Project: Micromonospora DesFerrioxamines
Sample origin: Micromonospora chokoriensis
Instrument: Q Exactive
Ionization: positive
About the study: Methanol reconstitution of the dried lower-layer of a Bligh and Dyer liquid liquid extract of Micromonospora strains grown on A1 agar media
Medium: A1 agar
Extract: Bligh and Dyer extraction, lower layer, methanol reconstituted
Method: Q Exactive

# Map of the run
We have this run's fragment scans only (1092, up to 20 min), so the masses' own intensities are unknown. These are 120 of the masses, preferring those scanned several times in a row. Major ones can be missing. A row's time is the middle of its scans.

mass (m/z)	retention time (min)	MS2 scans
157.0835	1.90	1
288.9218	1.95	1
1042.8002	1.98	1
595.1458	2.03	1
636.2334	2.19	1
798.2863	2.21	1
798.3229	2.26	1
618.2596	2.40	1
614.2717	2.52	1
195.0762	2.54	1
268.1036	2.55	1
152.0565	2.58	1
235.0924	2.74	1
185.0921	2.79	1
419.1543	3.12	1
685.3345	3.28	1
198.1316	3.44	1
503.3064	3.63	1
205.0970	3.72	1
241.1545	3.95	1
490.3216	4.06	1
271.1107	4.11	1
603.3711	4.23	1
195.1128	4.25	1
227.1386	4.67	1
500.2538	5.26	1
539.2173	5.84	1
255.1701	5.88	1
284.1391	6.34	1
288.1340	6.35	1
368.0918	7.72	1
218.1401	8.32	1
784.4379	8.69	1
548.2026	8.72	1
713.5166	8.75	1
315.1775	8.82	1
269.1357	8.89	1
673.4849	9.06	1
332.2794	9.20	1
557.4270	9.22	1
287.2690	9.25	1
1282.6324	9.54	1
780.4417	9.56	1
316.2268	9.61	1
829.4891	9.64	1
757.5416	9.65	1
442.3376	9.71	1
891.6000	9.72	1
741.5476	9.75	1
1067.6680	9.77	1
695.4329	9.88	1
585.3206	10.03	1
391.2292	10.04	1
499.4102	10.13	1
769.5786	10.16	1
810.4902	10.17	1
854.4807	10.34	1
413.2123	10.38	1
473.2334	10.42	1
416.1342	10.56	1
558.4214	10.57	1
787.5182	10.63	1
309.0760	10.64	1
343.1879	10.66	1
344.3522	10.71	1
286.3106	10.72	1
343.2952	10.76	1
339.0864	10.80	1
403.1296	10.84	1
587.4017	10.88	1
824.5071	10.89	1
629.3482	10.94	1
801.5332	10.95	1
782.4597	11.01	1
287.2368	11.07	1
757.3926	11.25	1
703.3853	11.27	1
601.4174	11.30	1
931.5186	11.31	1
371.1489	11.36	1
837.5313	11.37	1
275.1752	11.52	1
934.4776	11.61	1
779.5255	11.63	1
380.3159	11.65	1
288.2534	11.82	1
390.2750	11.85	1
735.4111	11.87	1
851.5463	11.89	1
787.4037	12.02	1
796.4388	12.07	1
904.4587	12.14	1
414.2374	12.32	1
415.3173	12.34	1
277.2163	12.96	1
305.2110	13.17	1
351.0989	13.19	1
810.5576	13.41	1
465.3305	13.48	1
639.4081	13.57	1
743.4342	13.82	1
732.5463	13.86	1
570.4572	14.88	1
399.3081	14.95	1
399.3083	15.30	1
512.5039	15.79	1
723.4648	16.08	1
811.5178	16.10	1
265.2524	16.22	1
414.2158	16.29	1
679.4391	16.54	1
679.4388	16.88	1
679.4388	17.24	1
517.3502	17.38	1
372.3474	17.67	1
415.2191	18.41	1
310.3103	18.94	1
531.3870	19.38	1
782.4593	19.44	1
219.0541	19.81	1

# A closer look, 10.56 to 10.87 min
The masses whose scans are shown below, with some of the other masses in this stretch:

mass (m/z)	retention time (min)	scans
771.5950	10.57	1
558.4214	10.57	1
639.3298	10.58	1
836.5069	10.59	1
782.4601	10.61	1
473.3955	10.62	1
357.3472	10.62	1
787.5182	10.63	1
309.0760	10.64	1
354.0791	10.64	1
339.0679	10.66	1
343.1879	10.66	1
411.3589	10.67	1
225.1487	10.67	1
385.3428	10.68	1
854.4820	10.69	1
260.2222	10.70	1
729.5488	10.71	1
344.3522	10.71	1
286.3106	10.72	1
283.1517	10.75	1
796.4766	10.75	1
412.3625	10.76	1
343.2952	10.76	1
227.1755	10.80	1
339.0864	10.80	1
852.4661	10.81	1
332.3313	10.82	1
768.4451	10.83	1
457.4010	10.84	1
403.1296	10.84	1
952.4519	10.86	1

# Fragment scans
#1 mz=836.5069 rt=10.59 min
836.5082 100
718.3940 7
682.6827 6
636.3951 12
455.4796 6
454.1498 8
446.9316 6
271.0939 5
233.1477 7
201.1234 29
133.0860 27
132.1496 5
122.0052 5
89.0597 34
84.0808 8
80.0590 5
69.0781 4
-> Small ions: 133.0860 C6H13O3+, 132.1496 C6H18N3+, 89.0597 C4H9O2+, 84.0808 C5H10N+. No confident formula. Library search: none.

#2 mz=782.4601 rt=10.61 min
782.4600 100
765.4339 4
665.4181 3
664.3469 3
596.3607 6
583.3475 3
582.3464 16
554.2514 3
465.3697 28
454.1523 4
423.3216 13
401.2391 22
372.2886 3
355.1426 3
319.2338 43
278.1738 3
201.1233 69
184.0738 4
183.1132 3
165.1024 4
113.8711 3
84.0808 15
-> Small ions: 165.1024 C9H13N2O+, 84.0808 C5H10N+. No confident formula. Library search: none.

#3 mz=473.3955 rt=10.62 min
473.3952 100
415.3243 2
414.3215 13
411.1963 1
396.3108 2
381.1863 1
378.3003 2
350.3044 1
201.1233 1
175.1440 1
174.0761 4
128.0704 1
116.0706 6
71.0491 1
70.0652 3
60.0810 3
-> Neutral losses: C3H9N to 414.3215. Small ions: 174.0761 C7H12NO4+, 116.0706 C5H10NO2+, 70.0652 C4H8N+, 60.0810 C3H10N+. Formula candidates: C26H53N2O5+, score 0.42. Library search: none.

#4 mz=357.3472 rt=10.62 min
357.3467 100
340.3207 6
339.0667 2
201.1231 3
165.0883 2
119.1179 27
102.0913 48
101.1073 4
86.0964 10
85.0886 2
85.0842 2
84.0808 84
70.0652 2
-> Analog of Lys-C16:0 (CCCCCCCCCCCCCCCC(=O)NC(CCCCN)C(=O)O); mass difference -27.9949, -CO. So [M+H]+ of C21H44N2O2. Treat the relationship as a lead only.
Peak formulas, by exact mass: 84.0808: C5H10N+; 101.1073: C5H13N2+; 102.0913: C5H12NO+; 119.1179: C5H15N2O+; 357.3467: C21H45N2O2+ precursor

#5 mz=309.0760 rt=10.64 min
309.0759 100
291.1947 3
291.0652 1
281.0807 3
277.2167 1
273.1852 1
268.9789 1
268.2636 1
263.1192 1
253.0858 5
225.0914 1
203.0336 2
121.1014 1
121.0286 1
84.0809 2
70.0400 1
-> Neutral losses: H2O to 291.0652, CO to 281.0807. Small ions: 84.0809 C5H10N+, 70.0400 C2H4N3+. No confident formula. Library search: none.

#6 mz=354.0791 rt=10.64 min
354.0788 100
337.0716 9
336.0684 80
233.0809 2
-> Neutral losses: H2O to 336.0684. Formula candidates: C19H16NO4S+, score 0.81. Top candidate: [M+H]+ of C19H15NO4S. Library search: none.

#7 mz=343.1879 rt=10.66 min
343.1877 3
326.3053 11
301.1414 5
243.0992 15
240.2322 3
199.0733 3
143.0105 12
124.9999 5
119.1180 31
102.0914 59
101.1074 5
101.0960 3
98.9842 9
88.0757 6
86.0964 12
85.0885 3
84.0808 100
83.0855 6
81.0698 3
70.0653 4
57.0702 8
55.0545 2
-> Small ions: 119.1180 C5H15N2O+, 102.0914 C5H12NO+, 88.0757 C4H10NO+, 86.0964 C5H12N+, 84.0808 C5H10N+, 83.0855 C6H11+, 57.0702 C4H9+. No confident formula. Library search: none.

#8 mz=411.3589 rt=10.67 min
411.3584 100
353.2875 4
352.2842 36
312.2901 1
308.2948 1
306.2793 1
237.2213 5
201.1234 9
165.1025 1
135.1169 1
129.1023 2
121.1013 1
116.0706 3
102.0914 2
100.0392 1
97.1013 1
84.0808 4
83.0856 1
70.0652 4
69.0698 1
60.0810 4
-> Ion formula probably C24H47N2O3+.
Peak formulas, by exact mass: 60.0810: C3H10N+; 70.0652: C4H8N+; 84.0808: C5H10N+; 102.0914: C5H12NO+; 116.0706: C5H10NO2+; 129.1023: C6H13N2O+; 201.1234: C9H17N2O3+; 237.2213: C16H29O+; 352.2842: C21H38NO3+; 411.3584: C24H47N2O3+ precursor

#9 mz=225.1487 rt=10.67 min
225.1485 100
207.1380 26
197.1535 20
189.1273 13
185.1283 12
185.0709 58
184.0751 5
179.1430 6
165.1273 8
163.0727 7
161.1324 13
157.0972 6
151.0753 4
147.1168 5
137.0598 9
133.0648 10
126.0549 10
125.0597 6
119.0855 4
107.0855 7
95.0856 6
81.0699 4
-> Likely formula C13H20O3 ([M+H]+, ion C13H21O3+).
Peak formulas, by exact mass: 81.0699: C6H9+; 95.0856: C7H11+; 107.0855: C8H11+; 119.0855: C9H11+; 125.0597: C7H9O2+; 137.0598: C8H9O2+; 147.1168: C11H15+; 151.0753: C9H11O2+; 161.1324: C12H17+; 165.1273: C11H17O+; 179.1430: C12H19O+; 189.1273: C13H17O+; 197.1535: C12H21O2+; 207.1380: C13H19O2+; 225.1485: C13H21O3+ precursor

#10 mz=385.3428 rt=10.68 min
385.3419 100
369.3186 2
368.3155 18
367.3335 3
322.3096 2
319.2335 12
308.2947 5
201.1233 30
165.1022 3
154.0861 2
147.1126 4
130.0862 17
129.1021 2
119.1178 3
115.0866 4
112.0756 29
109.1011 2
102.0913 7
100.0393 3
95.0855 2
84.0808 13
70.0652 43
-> Ion formula C22H45N2O3+; adduct and structure open.
Peak formulas, by exact mass: 70.0652: C4H8N+; 84.0808: C5H10N+; 95.0855: C7H11+; 100.0393: C4H6NO2+; 102.0913: C5H12NO+; 112.0756: C6H10NO+; 115.0866: C5H11N2O+; 119.1178: C5H15N2O+; 130.0862: C6H12NO2+; 147.1126: C6H15N2O2+; 154.0861: C8H12NO2+; 165.1022: C9H13N2O+; 201.1233: C9H17N2O3+; 308.2947: C20H38NO+; 322.3096: C21H40NO+; 368.3155: C22H42NO3+; 385.3419: C22H45N2O3+ precursor

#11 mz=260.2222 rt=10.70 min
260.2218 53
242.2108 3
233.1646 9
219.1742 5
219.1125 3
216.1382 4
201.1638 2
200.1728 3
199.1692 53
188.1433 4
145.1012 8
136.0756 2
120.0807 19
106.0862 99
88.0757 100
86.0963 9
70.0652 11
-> Likely N,N-bis(2-hydroxyethyl)decanamide, CCCCCCCCCC(=O)N(CCO)CCO (C14H29NO3, [M+H]+).
Structure candidates for C14H29NO3 [M+H]+, most likely first: N,N-bis(2-hydroxyethyl)decanamide, CCCCCCCCCC(=O)N(CCO)CCO 0.75; none of these 0.25
Peak formulas, by exact mass: 70.0652: C4H8N+; 86.0963: C5H12N+; 88.0757: C4H10NO+; 106.0862: C4H12NO2+ (*N(CCO)CCO); 120.0807: C8H10N+; 199.1692: C12H23O2+; 260.2218: C14H30NO3+ precursor

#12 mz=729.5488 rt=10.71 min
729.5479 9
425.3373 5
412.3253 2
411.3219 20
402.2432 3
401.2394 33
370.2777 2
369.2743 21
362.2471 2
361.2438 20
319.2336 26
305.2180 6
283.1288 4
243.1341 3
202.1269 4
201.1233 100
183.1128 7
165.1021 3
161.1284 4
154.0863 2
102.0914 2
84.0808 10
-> C37H72N6O8, [M+H]+: CCCCCCCCCCCCCC(=O)N(O)CCCCCNC(=O)CCC(=O)N(O)CCCCCNC(=O)CCC(=O)N(O)CCCCCN or an isomer (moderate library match). Chain isomers are possible.
Peak formulas, by exact mass: 165.1021: C9H13N2O+; 183.1128: C9H15N2O2+; 201.1233: C9H17N2O3+; 283.1288: C13H19N2O5+; 401.2394: C18H33N4O6+; 411.3219: C23H43N2O4+; 729.5479: C37H73N6O8+ precursor

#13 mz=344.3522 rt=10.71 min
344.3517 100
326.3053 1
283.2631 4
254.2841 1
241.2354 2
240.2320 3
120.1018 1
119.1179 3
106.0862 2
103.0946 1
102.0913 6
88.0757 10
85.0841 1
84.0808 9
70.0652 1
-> Ion formula probably C21H46NO2+.
Structure candidates, most likely first: 2-[heptadecyl(2-hydroxyethyl)amino]ethanol, CCCCCCCCCCCCCCCCCN(CCO)CCO as [M+H]+ 0.37; Heneicosanoic acid, CCCCCCCCCCCCCCCCCCCCC(=O)O as [M+NH4]+ 0.05; hexadecyl-bis(2-hydroxyethyl)-methylazanium, CCCCCCCCCCCCCCCC[N+](C)(CCO)CCO as [M]+ 0.05; none of these 0.53
Peak formulas, by exact mass: 70.0652: C4H8N+; 84.0808: C5H10N+; 88.0757: C4H10NO+; 102.0913: C5H12NO+; 106.0862: C4H12NO2+; 120.1018: C5H14NO2+; 254.2841: C17H36N+; 344.3517: C21H46NO2+ precursor

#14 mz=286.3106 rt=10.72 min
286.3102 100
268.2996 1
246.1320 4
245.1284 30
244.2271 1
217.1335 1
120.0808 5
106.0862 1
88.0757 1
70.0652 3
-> Small ions: 70.0652 C4H8N+. No confident formula. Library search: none.

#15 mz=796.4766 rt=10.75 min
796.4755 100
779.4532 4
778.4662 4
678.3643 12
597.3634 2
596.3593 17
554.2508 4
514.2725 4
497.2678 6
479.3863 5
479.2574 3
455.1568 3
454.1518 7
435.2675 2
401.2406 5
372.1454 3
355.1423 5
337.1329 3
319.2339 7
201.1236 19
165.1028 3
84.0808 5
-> Neutral losses: H2O to 778.4662. Small ions: 165.1028 C9H13N2O+, 84.0808 C5H10N+. No confident formula. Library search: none.

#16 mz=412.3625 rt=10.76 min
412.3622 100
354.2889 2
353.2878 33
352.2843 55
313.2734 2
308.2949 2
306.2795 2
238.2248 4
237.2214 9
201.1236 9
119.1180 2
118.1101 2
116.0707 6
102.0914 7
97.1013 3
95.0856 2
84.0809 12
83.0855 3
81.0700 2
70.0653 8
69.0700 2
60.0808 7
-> Small ions: 116.0707 C5H10NO2+, 102.0914 C5H12NO+, 97.1013 C7H13+, 84.0809 C5H10N+, 83.0855 C6H11+, 70.0653 C4H8N+, 60.0808 C3H10N+. No confident formula. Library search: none.

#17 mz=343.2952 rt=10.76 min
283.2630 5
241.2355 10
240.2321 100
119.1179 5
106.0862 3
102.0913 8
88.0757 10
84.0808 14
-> Ion formula C19H39N2O3+; adduct and structure open.
Peak formulas, by exact mass: 84.0808: C5H10N+; 88.0757: C4H10NO+; 102.0913: C5H12NO+; 119.1179: C5H15N2O+; 240.2321: C15H30NO+; 283.2630: C18H35O2+

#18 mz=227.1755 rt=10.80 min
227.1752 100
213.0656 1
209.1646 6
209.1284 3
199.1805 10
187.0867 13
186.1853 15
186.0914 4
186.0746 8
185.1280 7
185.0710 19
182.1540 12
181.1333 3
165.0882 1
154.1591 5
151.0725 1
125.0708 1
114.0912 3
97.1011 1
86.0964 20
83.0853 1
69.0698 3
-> Likely formula C12H22N2O2 ([M+H]+, ion C12H23N2O2+).
Structure candidates for C12H22N2O2 [M+H]+, most likely first: Cyclo(L-leucyl-leucyl), CC(C)CC1NC(=O)C(CC(C)C)NC1=O 0.14; cyclo(L-isoleucyl-isoleucyl), CCC(C)C1NC(=O)C(C(C)CC)NC1=O 0.06; Cyclo-(Leu-Ile), CCC(C)C1N=C(O)C(CC(C)C)N=C1O 0.06; 3,3,6,6-tetraethylpiperazine-2,5-dione, CCC1(CC)NC(=O)C(CC)(CC)NC1=O 0.03; none of these 0.71
Peak formulas, by exact mass: 69.0698: C5H9+; 83.0853: C6H11+; 86.0964: C5H12N+; 97.1011: C7H13+; 114.0912: C6H12NO+; 125.0708: C6H9N2O+; 154.1591: C10H20N+; 181.1333: C10H17N2O+; 182.1540: C11H20NO+; 185.1280: C9H17N2O2+; 199.1805: C11H23N2O+; 209.1646: C12H21N2O+; 227.1752: C12H23N2O2+ precursor

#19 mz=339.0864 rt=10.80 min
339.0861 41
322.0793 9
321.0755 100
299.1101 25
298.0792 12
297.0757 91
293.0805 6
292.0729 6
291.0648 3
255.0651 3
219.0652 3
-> C19H14O6, seen as [M+H]+. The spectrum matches Rabelomycin, CC1(O)CC(=O)c2c(cc(O)c3c2C(=O)c2cccc(O)c2C3=O)C1 (MSI level 2).
Peak formulas, by exact mass: 255.0651: C15H11O4+; 293.0805: C18H13O4+; 297.0757: C17H13O5+; 321.0755: C19H13O5+; 339.0861: C19H15O6+ precursor

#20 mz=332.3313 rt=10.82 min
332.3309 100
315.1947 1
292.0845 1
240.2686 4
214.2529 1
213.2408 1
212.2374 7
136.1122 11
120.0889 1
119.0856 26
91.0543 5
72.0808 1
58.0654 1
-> Ion formula C23H42N+; adduct and structure open.
Peak formulas, by exact mass: 91.0543: C7H7+; 119.0856: C9H11+; 136.1122: C9H14N+; 212.2374: C14H30N+; 240.2686: C16H34N+; 332.3309: C23H42N+ precursor

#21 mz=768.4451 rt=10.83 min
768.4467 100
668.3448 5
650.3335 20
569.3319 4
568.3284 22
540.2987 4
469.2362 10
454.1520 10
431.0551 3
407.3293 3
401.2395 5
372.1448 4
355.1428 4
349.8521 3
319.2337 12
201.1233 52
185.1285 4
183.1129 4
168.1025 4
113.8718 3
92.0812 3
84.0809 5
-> Small ions: 168.1025 C9H14NO2+, 84.0809 C5H10N+. No confident formula. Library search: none.

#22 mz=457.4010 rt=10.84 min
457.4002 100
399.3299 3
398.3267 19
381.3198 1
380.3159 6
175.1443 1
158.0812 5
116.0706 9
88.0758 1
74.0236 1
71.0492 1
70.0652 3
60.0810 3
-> Neutral losses: C3H9N to 398.3267. Small ions: 158.0812 C7H12NO3+, 116.0706 C5H10NO2+, 71.0492 C4H7O+, 70.0652 C4H8N+, 60.0810 C3H10N+. Formula candidates: C26H53N2O4+, score 0.32. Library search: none.

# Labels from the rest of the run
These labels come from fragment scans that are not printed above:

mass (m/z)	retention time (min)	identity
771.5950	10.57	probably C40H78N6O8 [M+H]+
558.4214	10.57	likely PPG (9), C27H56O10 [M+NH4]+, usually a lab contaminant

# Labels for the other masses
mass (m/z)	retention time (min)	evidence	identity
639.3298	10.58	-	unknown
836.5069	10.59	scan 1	unknown
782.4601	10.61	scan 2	unknown
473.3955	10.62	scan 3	unknown
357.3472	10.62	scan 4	probably C21H44N2O2 [M+H]+
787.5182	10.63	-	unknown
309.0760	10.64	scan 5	unknown
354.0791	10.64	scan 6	unknown
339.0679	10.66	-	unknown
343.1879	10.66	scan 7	unknown
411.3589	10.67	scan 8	tentatively C24H47N2O3+
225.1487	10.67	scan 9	probably C13H20O3 [M+H]+
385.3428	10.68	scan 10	C22H45N2O3+
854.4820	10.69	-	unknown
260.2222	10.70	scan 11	likely N,N-bis(2-hydroxyethyl)decanamide, C14H29NO3 [M+H]+, usually a lab contaminant
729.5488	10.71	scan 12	tentatively CCCCCCCCCCCCCC(=O)N(O)CCCCCNC(=O)CCC(=O)N(O)CCCCCNC(=O)CCC(=O)N(O)CCCCCN or an isomer, C37H72N6O8 [M+H]+
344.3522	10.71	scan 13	tentatively C21H46NO2+
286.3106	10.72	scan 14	unknown
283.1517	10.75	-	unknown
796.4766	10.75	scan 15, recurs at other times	unknown (perhaps background, or a peak's tail)
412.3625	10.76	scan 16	unknown
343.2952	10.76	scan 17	C19H39N2O3+
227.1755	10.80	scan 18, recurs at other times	probably C12H22N2O2 [M+H]+ (perhaps background, or a peak's tail)
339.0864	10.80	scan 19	putatively Rabelomycin, C19H14O6 [M+H]+
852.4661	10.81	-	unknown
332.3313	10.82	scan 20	C23H42N+
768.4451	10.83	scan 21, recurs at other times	unknown (perhaps background, or a peak's tail)
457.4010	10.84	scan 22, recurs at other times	unknown (perhaps background, or a peak's tail)
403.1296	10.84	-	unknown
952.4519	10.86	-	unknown